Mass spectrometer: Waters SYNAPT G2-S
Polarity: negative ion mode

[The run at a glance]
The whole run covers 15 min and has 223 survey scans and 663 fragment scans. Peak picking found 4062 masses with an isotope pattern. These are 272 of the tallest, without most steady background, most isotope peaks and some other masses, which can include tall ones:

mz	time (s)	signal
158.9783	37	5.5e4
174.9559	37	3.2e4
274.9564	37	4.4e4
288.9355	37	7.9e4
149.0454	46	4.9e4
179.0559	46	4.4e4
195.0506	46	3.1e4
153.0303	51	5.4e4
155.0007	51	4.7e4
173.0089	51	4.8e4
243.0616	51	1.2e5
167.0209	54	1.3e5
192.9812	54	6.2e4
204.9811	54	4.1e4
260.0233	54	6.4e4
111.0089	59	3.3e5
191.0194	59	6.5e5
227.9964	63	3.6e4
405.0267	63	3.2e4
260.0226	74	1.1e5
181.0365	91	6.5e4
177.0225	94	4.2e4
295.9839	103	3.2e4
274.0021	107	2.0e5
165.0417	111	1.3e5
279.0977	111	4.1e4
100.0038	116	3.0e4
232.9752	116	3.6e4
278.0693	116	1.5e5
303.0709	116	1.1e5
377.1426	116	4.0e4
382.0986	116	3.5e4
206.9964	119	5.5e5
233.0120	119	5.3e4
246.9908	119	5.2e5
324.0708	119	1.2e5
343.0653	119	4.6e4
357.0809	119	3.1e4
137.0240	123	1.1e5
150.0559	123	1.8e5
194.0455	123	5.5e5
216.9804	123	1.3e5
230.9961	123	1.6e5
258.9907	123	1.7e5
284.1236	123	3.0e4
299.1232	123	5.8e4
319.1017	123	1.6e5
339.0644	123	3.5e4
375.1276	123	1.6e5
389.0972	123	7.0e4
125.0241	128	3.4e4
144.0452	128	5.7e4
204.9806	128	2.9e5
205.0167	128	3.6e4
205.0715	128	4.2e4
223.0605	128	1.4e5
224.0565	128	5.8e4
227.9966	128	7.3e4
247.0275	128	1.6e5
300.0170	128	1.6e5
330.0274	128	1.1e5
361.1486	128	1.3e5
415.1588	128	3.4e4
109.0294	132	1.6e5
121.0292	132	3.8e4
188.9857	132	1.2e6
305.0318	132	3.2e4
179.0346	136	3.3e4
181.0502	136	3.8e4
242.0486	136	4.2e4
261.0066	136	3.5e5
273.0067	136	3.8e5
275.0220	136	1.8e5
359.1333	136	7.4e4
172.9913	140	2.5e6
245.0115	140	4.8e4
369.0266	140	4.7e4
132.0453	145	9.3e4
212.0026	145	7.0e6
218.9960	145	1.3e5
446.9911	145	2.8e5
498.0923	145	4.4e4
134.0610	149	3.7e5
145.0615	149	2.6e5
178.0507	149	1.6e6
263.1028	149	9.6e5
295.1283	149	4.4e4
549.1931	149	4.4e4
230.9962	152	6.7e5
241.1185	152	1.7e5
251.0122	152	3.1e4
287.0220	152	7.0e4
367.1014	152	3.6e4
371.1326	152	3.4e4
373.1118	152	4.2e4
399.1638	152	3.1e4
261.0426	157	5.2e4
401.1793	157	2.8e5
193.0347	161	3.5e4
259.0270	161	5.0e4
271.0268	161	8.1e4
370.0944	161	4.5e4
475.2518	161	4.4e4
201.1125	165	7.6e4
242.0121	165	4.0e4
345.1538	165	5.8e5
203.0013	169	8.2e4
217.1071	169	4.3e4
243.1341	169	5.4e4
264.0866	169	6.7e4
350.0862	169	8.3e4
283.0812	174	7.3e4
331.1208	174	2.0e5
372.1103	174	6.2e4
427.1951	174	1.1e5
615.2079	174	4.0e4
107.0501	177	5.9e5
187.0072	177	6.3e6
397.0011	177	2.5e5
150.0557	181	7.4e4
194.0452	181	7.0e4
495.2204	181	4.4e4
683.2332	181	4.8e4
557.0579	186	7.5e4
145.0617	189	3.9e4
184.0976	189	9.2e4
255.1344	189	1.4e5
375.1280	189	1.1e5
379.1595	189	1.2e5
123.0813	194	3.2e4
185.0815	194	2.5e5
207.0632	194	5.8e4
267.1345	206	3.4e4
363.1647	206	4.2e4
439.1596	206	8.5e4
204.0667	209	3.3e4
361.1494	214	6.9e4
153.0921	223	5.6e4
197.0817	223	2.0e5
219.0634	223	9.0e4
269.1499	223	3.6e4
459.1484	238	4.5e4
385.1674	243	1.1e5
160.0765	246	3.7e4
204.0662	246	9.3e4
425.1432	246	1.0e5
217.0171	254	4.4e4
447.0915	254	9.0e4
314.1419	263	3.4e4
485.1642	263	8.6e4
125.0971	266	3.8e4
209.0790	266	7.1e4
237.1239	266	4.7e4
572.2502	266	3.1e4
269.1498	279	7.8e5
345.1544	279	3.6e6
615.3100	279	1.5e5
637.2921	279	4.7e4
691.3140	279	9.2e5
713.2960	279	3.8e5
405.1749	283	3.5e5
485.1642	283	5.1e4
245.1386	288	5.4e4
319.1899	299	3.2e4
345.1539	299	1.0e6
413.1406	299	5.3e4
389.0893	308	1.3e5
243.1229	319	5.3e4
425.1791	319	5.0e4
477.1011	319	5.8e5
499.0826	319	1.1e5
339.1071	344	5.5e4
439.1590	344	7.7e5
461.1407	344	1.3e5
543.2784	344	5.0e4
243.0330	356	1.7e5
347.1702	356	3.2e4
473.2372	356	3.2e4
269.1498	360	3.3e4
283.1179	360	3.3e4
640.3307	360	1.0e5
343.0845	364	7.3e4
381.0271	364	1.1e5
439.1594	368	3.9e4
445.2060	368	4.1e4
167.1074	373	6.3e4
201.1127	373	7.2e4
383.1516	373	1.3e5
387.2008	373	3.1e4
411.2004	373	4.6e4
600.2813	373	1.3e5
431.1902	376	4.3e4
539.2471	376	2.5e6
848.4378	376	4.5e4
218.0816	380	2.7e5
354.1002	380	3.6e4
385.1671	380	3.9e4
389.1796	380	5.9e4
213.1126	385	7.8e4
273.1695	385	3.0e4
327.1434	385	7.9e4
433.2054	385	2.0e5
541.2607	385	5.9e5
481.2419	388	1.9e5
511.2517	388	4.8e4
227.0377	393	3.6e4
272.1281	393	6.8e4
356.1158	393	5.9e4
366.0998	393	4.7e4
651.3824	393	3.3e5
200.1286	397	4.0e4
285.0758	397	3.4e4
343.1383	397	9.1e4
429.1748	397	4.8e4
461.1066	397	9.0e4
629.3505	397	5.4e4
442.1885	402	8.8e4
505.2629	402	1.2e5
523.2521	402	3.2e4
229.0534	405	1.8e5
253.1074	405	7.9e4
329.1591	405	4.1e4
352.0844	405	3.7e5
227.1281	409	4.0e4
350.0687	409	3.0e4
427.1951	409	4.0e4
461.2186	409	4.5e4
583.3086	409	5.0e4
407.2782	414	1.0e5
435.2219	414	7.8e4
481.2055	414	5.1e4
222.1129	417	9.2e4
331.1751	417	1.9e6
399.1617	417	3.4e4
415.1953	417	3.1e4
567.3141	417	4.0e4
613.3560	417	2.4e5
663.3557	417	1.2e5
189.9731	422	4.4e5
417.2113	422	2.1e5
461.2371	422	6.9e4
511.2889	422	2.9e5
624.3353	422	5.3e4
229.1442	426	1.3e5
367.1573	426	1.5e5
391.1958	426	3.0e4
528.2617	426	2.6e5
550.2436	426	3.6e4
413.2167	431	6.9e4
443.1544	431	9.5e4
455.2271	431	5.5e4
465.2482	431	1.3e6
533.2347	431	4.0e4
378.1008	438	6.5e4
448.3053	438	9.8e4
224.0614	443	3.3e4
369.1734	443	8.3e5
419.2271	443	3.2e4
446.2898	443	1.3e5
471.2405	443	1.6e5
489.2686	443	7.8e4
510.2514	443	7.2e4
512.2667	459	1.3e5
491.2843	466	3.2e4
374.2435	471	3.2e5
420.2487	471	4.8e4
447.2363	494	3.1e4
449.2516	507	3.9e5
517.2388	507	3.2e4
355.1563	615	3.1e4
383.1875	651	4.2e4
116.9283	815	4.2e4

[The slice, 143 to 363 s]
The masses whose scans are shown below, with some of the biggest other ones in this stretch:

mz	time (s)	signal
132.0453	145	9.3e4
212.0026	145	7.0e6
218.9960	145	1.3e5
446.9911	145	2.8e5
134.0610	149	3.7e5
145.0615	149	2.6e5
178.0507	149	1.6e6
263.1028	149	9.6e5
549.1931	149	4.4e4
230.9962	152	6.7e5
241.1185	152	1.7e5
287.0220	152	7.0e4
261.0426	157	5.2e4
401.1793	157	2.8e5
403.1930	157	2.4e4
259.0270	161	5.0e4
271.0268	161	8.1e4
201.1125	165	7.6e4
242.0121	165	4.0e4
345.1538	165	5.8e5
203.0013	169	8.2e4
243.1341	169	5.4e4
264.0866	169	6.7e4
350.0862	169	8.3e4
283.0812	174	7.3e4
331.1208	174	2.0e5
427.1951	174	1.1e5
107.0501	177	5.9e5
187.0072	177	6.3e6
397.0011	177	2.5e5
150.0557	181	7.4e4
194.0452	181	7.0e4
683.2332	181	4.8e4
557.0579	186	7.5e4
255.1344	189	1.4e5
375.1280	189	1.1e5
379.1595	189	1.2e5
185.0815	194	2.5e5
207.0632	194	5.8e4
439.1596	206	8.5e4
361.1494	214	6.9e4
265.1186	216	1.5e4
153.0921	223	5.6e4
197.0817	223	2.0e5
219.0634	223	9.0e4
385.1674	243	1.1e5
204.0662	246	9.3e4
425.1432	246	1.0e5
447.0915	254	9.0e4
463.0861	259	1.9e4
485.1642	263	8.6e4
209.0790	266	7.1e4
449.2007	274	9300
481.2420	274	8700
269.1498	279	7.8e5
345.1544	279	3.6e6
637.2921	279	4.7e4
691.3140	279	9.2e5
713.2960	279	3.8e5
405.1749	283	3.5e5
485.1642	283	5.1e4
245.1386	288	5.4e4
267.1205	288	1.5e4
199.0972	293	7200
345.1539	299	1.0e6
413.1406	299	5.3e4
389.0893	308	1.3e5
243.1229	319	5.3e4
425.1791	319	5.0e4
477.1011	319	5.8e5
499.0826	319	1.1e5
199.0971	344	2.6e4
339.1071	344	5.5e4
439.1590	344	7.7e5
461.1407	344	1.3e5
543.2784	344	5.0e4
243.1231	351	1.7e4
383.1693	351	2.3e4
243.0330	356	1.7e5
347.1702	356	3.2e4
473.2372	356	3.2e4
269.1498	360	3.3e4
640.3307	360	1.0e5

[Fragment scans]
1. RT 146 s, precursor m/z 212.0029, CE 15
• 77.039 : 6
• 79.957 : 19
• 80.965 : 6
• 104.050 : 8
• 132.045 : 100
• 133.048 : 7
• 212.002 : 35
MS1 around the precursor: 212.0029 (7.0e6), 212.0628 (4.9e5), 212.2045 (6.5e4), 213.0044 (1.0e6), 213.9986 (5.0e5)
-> C8H7NO4S, seen as [M-H]-. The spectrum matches Indoxyl sulfate, S(=O)(=O)(O)Oc1c[nH]c2ccccc12 (MSI level 2). Isomers are not excluded. (Organic acids and derivatives / Organic sulfuric acids and derivatives).
Assigned peaks: 212.002: C8H6NO4S- precursor | 132.045: C8H6NO- | 104.050: C7H6N- | 80.965: HO3S- | 77.039: C6H5-

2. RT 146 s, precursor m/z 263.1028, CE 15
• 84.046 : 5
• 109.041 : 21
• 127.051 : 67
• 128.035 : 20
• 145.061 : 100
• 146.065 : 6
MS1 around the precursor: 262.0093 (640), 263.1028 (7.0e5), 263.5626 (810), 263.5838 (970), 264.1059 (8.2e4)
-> Level 2: Phenylacetylglutamine | C13H16N2O4 | [M-H]- | C(=O)(O)C(CCC(N)=O)NC(=O)Cc1ccccc1. Belongs to Organic acids and derivatives / Carboxylic acids and derivatives.
Assigned peaks: 145.061: C5H9N2O3- | 128.035: C5H6NO3- | 127.051: C5H7N2O2- | 109.041: C5H5N2O- | 84.046: C4H6NO-

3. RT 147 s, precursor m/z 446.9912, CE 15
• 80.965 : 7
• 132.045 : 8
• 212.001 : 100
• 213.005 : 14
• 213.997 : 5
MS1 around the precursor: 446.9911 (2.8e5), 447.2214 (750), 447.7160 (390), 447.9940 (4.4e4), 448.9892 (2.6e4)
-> Elutes with scan 1, and the two masses fit one molecule, C8H7NO4S, as [M-H]- there and [2M+Na-2H]- here. Going by this scan only: Formula candidates: C13H11N4O10S2-, score 0.09. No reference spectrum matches.

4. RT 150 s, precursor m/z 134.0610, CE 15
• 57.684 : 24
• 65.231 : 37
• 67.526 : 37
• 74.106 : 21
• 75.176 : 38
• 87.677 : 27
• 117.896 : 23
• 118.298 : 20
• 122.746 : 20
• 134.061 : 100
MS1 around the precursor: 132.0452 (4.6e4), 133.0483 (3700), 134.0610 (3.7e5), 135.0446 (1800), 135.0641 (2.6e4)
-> Composition C8H8NO-; not identified further. Possibly formed in the source. Some main peaks are unassigned, so the spectrum may be mixed.

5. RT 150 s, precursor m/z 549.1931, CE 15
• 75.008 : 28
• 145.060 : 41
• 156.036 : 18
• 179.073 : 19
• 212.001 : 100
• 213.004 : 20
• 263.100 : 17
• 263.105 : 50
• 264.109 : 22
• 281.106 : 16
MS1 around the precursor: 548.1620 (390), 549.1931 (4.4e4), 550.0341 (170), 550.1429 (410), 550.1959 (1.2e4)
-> Elutes with scan 2, and together they fit one molecule, C13H16N2O4, as [M-H]- there and [2M+Na-2H]- here. Without that clue: Formula: undetermined. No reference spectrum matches.

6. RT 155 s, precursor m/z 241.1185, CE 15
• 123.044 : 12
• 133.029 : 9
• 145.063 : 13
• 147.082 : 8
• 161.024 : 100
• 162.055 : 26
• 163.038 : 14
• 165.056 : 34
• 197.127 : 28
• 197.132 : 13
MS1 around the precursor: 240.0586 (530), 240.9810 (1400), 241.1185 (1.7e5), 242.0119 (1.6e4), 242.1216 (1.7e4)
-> Composition C11H17N2O4-; not identified further. This scan alone may not settle the call.

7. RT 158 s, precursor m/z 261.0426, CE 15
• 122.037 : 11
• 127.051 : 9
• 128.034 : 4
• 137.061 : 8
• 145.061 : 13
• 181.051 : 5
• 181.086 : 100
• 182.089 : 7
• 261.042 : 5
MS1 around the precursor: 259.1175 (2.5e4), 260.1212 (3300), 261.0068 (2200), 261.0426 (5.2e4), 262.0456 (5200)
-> C10H13O6S-; most likely C10H14O6S as [M-H]-. No structure assigned. Likely class: Organic sulfuric acids and derivatives.
Assigned peaks: 261.042: C10H13O6S- precursor | 181.086: C10H13O3- | 181.051: C9H9O4- | 137.061: C8H9O2-

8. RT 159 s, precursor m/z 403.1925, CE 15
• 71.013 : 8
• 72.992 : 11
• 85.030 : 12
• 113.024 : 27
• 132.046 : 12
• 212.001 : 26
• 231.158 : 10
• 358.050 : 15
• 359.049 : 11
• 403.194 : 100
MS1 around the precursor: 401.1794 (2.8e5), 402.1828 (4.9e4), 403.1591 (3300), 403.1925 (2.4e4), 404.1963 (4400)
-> Formula: undetermined. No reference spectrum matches.

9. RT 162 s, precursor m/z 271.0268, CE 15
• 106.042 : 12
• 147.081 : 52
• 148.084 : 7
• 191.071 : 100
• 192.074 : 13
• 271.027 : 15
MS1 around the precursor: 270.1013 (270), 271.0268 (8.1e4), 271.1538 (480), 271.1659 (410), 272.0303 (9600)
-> Best ion formula, uncertain: C11H11O6S-. This scan alone may not settle the call.
Assigned peaks: 271.027: C11H11O6S- precursor | 191.071: C11H11O3- | 147.081: C10H11O-

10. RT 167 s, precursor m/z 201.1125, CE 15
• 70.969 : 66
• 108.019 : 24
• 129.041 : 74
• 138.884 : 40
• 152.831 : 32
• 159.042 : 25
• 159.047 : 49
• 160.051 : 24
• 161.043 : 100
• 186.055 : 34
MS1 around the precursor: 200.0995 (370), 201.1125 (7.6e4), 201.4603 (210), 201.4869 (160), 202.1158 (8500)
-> Best ion formula, uncertain: C10H17O4-. Some main peaks are unassigned, so the spectrum may be mixed.

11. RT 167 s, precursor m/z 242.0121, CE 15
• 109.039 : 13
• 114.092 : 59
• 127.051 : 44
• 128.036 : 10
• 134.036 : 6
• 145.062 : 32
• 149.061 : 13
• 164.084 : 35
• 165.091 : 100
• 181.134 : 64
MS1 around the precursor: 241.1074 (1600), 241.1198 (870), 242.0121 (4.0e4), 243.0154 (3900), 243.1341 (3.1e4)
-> Composition C9H8NO5S-; not identified further. This scan alone may not settle the call. Some main peaks are unassigned, so the spectrum may be mixed.

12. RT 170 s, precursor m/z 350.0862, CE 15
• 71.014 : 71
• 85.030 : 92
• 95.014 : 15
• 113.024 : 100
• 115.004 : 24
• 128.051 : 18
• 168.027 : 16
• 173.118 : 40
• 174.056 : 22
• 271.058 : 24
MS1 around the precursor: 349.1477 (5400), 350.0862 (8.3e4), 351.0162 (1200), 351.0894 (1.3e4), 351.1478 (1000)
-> Best ion formula, uncertain: C16H16NO8-. This scan alone may not settle the call.
Possible structures for C16H17NO8 [M-H]- (probability): Cc1cc(=O)c2ccccc2n1OC1OC(C(=O)O)C(O)C(O)C1O (0.05) | Indolylacetylglucuronide, O=C(Cc1c[nH]c2ccccc12)OC1OC(C(=O)O)C(O)C(O)C1O (0.04) | O=C(O)C1OC(OC2C(=NO)C=Cc3ccccc32)C(O)C(O)C1O (0.03) | not listed (0.88)
Assigned peaks: 174.056: C10H8NO2- | 128.051: C9H6N- | 115.004: C4H3O4- | 113.024: C5H5O3- | 95.014: C5H3O2- | 85.030: C4H5O2- | 71.014: C3H3O2-

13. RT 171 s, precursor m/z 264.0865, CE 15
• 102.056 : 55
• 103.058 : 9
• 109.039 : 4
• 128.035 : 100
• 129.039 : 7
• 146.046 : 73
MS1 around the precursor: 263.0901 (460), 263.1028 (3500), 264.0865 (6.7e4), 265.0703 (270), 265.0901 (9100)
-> [M-H]- of C13H15NO5, probably N-Phenylacetylglutamic acid, O=C(O)CCC(NC(=O)Cc1ccccc1)C(=O)O. Likely class: Carboxylic acids and derivatives. This scan alone may not settle the call.
Possible structures for C13H15NO5 [M-H]- (probability): N-Phenylacetylglutamic acid, O=C(O)CCC(NC(=O)Cc1ccccc1)C(=O)O (0.86) | not listed (0.14)
Assigned peaks: 146.046: C5H8NO4- | 128.035: C5H6NO3- | 102.056: C4H8NO2-

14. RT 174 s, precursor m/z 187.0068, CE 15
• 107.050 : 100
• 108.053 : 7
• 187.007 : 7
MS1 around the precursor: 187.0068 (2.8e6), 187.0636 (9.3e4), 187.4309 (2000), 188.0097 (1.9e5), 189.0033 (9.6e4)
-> [M-H]- of C7H8O4S, probably p-Cresol sulfate, Cc1ccc(OS(=O)(=O)O)cc1. Likely class: Organic sulfuric acids and derivatives.
Possible structures for C7H8O4S [M-H]- (probability): p-Cresol sulfate, Cc1ccc(OS(=O)(=O)O)cc1 (0.72) | o-cresol sulfate, Cc1ccccc1OS(=O)(=O)O (0.05) | not listed (0.23)
Assigned peaks: 187.007: C7H7O4S- precursor | 107.050: C7H7O-

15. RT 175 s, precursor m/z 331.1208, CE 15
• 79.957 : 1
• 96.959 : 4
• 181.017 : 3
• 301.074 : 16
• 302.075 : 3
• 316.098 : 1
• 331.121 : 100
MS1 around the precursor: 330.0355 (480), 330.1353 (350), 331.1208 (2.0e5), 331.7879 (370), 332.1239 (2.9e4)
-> Formula candidates: C15H23O6S-, score 0.42. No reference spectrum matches.

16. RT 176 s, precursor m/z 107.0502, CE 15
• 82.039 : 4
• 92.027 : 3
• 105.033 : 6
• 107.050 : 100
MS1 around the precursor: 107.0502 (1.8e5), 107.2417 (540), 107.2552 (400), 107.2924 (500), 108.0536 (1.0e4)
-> Elutes with scan 14, which has this ion among its fragments, so it may be a piece broken off in the ion source. From this scan alone: Composition C7H7O-; not identified further. This scan alone may not settle the call.

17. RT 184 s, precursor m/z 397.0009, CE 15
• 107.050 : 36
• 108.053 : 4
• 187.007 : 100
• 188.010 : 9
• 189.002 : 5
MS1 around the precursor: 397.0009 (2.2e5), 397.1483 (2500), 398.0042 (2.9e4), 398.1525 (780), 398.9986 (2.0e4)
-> Appears at about the same time as scan 14, and together they fit one molecule, C7H8O4S, as [M-H]- there and [2M+Na-2H]- here. From this scan alone: Formula candidates: C11H13N2O10S2-, score 0.30; C13H10N4O7PS-, score 0.14. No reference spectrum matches.

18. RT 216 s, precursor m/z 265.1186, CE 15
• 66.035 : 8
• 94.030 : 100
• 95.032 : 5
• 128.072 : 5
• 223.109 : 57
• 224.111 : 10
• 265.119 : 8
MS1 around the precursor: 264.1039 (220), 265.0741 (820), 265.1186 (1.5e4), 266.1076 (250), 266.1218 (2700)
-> C13H17N2O4-; most likely C13H18N2O4 as [M-H]-. No structure assigned.
Possible structures for C13H18N2O4 [M-H]- (probability): CC(=O)NC(CCCCn1cccc1C=O)C(=O)O (in silico) (0.19) | CC(=O)NC(CCCCn1ccccc1=O)C(=O)O (in silico) (0.03) | not listed (0.78)
Assigned peaks: 265.119: C13H17N2O4- precursor | 223.109: C11H15N2O3- | 128.072: C6H10NO2- | 94.030: C5H4NO- | 66.035: C4H4N-

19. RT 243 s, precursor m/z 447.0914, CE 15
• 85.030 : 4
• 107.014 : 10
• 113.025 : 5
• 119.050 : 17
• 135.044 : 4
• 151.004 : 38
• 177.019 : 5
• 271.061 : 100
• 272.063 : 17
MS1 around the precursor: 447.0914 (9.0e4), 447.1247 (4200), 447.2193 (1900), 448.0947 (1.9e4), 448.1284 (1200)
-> Level 3: related to the [M-H]- ion of Luteolin 3'-o-glucuronide, O=C(O)C1OC(Oc2cc(-c3cc(=O)c4c(O)cc(O)cc4o3)ccc2O)C(O)C(O)C1O, with +H2 -O (-13.9793 Da). 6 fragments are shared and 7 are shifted. Ion C21H19O11-, neutral C21H20O11. Most simply a carbonyl reduced to CH2, position undetermined. The scaffold is a hypothesis.
Assigned peaks: 271.061: C15H11O5- | 135.044: C8H7O2- | 119.050: C8H7O- | 113.025: C5H5O3- | 85.030: C4H5O2-

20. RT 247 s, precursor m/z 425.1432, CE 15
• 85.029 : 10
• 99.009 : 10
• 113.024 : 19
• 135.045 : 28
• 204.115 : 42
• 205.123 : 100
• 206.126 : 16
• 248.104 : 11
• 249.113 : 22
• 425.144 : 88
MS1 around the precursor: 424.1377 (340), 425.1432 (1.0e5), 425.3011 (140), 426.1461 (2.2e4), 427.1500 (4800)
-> C20H25O10-; most likely C20H26O10 as [M-H]-. No structure assigned. Likely class: Organooxygen compounds.
Possible structures for C20H26O10 [M-H]- (probability): delta-CEHC glucuronide, Cc1cc(OC2OC(C(=O)O)C(O)C(O)C2O)cc2c1OC(C)(CCC(=O)O)CC2 (0.43) | CC(=CCC(=O)O)CCc1cc(O)c(C)cc1OC1OC(C(=O)O)C(O)C(O)C1O (in silico) (0.04) | not listed (0.53)
Assigned peaks: 425.144: C20H25O10- precursor | 249.113: C14H17O4- | 205.123: C13H17O2- | 135.045: C8H7O2- | 113.024: C5H5O3- | 99.009: C4H3O3- | 85.029: C4H5O2-

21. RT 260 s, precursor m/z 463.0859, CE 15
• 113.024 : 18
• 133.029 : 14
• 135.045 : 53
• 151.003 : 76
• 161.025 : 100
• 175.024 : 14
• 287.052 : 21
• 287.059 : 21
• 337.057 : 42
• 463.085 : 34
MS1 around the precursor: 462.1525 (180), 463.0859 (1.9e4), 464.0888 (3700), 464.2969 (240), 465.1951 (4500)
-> C21H19O12-; most likely C21H20O12 as [M-H]-. No structure assigned.
Possible structures for C21H20O12 [M-H]- (probability): eriodictoyl-7-O-beta-D-glucopyranosiduronic acid, O=C1CC(c2ccc(O)c(O)c2)Oc2cc(OC3OC(C(=O)O)C(O)C(O)C3O)cc(O)c21 (0.14) | not listed (0.86)
Assigned peaks: 463.085: C21H19O12- precursor | 337.057: C15H13O9- | 287.059: C15H11O6- | 175.024: C6H7O6- | 161.025: C9H5O3- | 135.045: C8H7O2- | 133.029: C8H5O2- | 113.024: C5H5O3-

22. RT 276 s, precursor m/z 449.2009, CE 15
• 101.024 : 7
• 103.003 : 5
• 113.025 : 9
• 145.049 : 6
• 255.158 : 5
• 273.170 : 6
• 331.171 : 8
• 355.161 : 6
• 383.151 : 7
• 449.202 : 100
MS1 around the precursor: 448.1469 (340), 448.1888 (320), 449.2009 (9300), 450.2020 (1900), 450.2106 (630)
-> Neutral losses: C6H8O6 to 273.170. Formula: undetermined. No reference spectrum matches.

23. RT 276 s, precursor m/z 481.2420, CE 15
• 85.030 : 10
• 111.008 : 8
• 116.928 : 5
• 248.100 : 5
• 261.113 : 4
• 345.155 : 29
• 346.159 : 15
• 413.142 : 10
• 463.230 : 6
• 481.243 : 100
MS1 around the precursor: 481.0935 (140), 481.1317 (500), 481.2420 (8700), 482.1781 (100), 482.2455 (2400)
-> Neutral losses: H2O to 463.230. Formula candidates: C20H37N2O11-, score 0.17; C27H31F2N4O2-, score 0.13. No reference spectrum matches.

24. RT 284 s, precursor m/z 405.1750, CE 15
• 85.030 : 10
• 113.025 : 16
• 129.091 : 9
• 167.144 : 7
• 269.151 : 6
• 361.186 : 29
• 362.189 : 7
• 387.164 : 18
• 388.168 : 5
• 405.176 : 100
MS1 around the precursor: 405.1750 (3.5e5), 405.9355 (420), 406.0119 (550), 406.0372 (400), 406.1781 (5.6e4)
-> Best ion formula, uncertain: C18H29O10-.
Assigned peaks: 405.176: C18H29O10- precursor | 387.164: C18H27O9- | 361.186: C17H29O8- | 167.144: C11H19O- | 129.091: C7H13O2- | 113.025: C5H5O3- | 85.030: C4H5O2-

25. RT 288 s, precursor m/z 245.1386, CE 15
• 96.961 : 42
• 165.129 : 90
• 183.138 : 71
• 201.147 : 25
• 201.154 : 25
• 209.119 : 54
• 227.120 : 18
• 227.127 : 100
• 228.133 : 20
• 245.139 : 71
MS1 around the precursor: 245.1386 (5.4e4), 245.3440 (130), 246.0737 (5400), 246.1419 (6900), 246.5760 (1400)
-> Composition C12H21O5-; not identified further.
Assigned peaks: 245.139: C12H21O5- precursor | 227.127: C12H19O4- | 209.119: C12H17O3- | 183.138: C11H19O2- | 165.129: C11H17O-

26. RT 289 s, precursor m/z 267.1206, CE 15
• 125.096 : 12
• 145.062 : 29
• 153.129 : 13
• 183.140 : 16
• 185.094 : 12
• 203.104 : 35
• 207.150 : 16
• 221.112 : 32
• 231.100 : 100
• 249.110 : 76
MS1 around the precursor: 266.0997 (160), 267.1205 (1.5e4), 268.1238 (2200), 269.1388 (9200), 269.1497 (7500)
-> Composition C12H20NaO5-; not identified further. This ion alone may not settle the call.
Assigned peaks: 249.110: C12H18NaO4- | 203.104: C11H16NaO2- | 183.140: C11H19O2- | 153.129: C10H17O- | 145.062: C8H10NaO- | 125.096: C6H14NaO-

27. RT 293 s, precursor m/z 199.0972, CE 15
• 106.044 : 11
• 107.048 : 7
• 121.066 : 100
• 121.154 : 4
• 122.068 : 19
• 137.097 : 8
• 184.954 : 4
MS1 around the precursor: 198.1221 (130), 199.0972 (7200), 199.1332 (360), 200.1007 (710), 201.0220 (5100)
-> C10H15O4-; most likely C10H16O4 as [M-H]-. No structure assigned.
Assigned peaks: 137.097: C9H13O- | 121.066: C8H9O-

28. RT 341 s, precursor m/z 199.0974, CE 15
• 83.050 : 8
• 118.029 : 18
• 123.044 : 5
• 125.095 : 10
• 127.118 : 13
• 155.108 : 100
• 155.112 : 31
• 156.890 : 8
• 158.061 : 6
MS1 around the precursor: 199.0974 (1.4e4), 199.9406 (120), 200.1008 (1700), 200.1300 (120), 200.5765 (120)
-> C10H15O4-; most likely C10H16O4 as [M-H]-. No structure assigned.
Assigned peaks: 155.108: C9H15O2- | 83.050: C5H7O-

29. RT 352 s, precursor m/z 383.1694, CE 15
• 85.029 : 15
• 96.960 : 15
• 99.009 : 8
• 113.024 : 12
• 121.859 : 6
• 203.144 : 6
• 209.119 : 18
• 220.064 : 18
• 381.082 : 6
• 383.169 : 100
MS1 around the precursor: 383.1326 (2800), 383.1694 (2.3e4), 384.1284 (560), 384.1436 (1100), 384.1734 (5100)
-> Best ion formula, uncertain: C19H27O8-. This scan alone may not settle the call.

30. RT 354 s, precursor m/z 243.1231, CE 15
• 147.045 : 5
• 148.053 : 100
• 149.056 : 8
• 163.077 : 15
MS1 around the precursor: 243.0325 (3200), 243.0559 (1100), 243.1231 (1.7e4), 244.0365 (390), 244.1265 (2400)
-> Composition C12H19O5-; not identified further. This scan alone may not settle the call.
Assigned peaks: 163.077: C10H11O2- | 147.045: C9H7O2-

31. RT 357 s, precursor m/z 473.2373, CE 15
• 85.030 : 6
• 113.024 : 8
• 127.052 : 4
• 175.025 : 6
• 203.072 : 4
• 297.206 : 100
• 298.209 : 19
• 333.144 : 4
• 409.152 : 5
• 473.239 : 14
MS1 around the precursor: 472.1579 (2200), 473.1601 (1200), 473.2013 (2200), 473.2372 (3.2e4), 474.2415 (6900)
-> Best ion formula, uncertain: C23H37O10-.
Assigned peaks: 473.239: C23H37O10- precursor | 297.206: C17H29O4- | 203.072: C12H11O3- | 175.025: C6H7O6- | 113.024: C5H5O3- | 85.030: C4H5O2-

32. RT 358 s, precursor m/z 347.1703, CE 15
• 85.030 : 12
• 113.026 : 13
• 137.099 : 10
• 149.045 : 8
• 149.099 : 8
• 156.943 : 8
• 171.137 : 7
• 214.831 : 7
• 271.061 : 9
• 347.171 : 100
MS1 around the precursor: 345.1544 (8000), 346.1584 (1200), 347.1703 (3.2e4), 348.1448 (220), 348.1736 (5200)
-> Best ion formula, uncertain: C16H27O8-.

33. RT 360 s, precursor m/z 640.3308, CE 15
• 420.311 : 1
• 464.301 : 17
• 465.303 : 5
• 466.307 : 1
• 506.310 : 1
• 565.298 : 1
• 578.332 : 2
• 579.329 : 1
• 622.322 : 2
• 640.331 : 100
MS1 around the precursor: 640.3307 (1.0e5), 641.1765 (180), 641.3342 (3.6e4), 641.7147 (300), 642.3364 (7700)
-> Best ion formula, uncertain: C32H50NO12-.
Assigned peaks: 640.331: C32H50NO12- precursor | 622.322: C32H48NO11- | 578.332: C31H48NO9- | 565.298: C30H45O10- | 464.301: C26H42NO6- | 420.311: C25H42NO4-

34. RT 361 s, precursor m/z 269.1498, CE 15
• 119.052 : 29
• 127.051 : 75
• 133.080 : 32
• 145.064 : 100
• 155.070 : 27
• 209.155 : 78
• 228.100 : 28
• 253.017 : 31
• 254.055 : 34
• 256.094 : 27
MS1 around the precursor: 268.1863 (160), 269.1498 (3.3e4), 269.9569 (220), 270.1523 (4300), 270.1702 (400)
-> Composition C13H21N2O4-; not identified further. This scan alone may not settle the call. Some main peaks are unassigned, so the spectrum may be mixed.

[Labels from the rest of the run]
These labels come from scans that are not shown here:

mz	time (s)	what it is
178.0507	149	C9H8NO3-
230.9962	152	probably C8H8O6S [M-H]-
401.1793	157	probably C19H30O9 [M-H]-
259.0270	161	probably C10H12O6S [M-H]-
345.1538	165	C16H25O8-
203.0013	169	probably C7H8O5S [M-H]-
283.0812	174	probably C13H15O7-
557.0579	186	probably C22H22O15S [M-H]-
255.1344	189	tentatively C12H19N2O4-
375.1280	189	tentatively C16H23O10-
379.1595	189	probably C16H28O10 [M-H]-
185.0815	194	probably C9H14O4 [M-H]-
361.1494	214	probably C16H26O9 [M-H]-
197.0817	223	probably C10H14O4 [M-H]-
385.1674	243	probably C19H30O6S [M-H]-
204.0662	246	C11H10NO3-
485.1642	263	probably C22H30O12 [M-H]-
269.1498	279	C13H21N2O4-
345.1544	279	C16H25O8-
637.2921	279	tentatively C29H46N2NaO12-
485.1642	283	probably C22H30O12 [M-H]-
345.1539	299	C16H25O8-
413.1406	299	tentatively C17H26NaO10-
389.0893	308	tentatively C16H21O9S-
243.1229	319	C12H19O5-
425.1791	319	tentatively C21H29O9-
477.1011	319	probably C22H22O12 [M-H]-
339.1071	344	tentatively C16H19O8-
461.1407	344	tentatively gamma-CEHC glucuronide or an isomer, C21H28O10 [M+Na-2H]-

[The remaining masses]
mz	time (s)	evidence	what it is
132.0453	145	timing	probably an in-source fragment of the molecule that gives 212.0026 (putatively Indoxyl sulfate)
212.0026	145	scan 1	putatively Indoxyl sulfate, C8H7NO4S [M-H]-
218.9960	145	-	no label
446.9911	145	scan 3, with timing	probably [2M+Na-2H]- of the molecule that gives 212.0026 (putatively Indoxyl sulfate)
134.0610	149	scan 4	probably C8H8NO- (the spectrum may be mixed)
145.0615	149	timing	probably an in-source fragment of the molecule that gives 263.1028 (putatively Phenylacetylglutamine)
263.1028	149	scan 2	putatively Phenylacetylglutamine, C13H16N2O4 [M-H]-
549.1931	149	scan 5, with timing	probably [2M+Na-2H]- of the molecule that gives 263.1028 (putatively Phenylacetylglutamine)
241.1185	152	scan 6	probably C11H17N2O4-
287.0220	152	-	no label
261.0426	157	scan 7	probably C10H14O6S [M-H]-
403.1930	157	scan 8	no label
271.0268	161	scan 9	tentatively C11H11O6S-
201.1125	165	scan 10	tentatively C10H17O4- (the spectrum may be mixed)
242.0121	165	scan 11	probably C9H8NO5S- (the spectrum may be mixed)
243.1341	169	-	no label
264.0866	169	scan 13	likely N-Phenylacetylglutamic acid, C13H15NO5 [M-H]-
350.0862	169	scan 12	tentatively C16H16NO8-
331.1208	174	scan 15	no label
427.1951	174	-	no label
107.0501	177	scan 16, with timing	C7H7O-, probably an in-source fragment of the molecule that gives 187.0072 (likely p-Cresol sulfate)
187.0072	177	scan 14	likely p-Cresol sulfate, C7H8O4S [M-H]-
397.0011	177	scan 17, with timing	probably [2M+Na-2H]- of the molecule that gives 187.0072 (likely p-Cresol sulfate)
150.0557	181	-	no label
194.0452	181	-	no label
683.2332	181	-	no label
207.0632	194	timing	probably [M+Na-2H]- of the molecule that gives 185.0815 (C9H14O4)
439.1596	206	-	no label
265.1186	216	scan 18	probably C13H18N2O4 [M-H]-
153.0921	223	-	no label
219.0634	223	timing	probably [M+Na-2H]- of the molecule that gives 197.0817 (C10H14O4)
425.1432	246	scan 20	probably C20H26O10 [M-H]-
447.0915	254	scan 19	probably C21H20O11 [M-H]-
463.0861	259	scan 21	probably C21H20O12 [M-H]-
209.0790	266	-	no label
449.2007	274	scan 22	no label
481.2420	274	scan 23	no label
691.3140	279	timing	probably [2M-H]- of the molecule that gives 345.1544 (C16H26O8)
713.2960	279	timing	probably [2M+Na-2H]- of the molecule that gives 345.1544 (C16H26O8)
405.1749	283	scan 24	tentatively C18H29O10-
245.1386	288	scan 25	C12H21O5-
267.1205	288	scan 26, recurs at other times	probably C12H20NaO5- (perhaps background, or a peak's tail)
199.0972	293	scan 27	probably C10H16O4 [M-H]-
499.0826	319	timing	probably [M+Na-2H]- of the molecule that gives 477.1011 (C22H22O12)
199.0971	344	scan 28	probably C10H16O4 [M-H]-
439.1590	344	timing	probably [M-H]- of the molecule that gives 461.1407 (tentatively gamma-CEHC glucuronide or an isomer)
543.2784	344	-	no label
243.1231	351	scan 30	probably C12H19O5-
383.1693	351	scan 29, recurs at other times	tentatively C19H27O8- (perhaps background, or a peak's tail)
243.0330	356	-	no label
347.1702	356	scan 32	tentatively C16H27O8-
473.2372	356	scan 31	tentatively C23H37O10-
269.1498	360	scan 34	probably C13H21N2O4- (the spectrum may be mixed)
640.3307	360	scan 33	tentatively C32H50NO12-

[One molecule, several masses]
- At 145 s, 3 masses probably come from one molecule, putatively Indoxyl sulfate (C8H7NO4S): 212.0026 [M-H]-, 446.9911 [2M+Na-2H]- and 132.0453 fragment.
- At 149 s, 3 masses probably come from one molecule, putatively Phenylacetylglutamine (C13H16N2O4): 263.1028 [M-H]-, 549.1931 [2M+Na-2H]- and 145.0615 fragment.
- At 177 s, 3 masses probably come from one molecule, likely p-Cresol sulfate (C7H8O4S): 187.0072 [M-H]-, 397.0011 [2M+Na-2H]- and 107.0501 fragment.
- At 194 s, 2 masses probably come from one molecule, C9H14O4: 185.0815 [M-H]- and 207.0632 [M+Na-2H]-.
- At 223 s, 2 masses probably come from one molecule, C10H14O4: 197.0817 [M-H]- and 219.0634 [M+Na-2H]-.
- At 279 s, 3 masses probably come from one molecule, C16H26O8: 345.1544 [M-H]-, 691.3140 [2M-H]- and 713.2960 [2M+Na-2H]-.
- At 319 s, 2 masses probably come from one molecule, C22H22O12: 477.1011 [M-H]- and 499.0826 [M+Na-2H]-.
- At 344 s, 2 masses probably come from one molecule, tentatively gamma-CEHC glucuronide or an isomer (C21H28O10): 461.1407 [M+Na-2H]- and 439.1590 [M-H]-.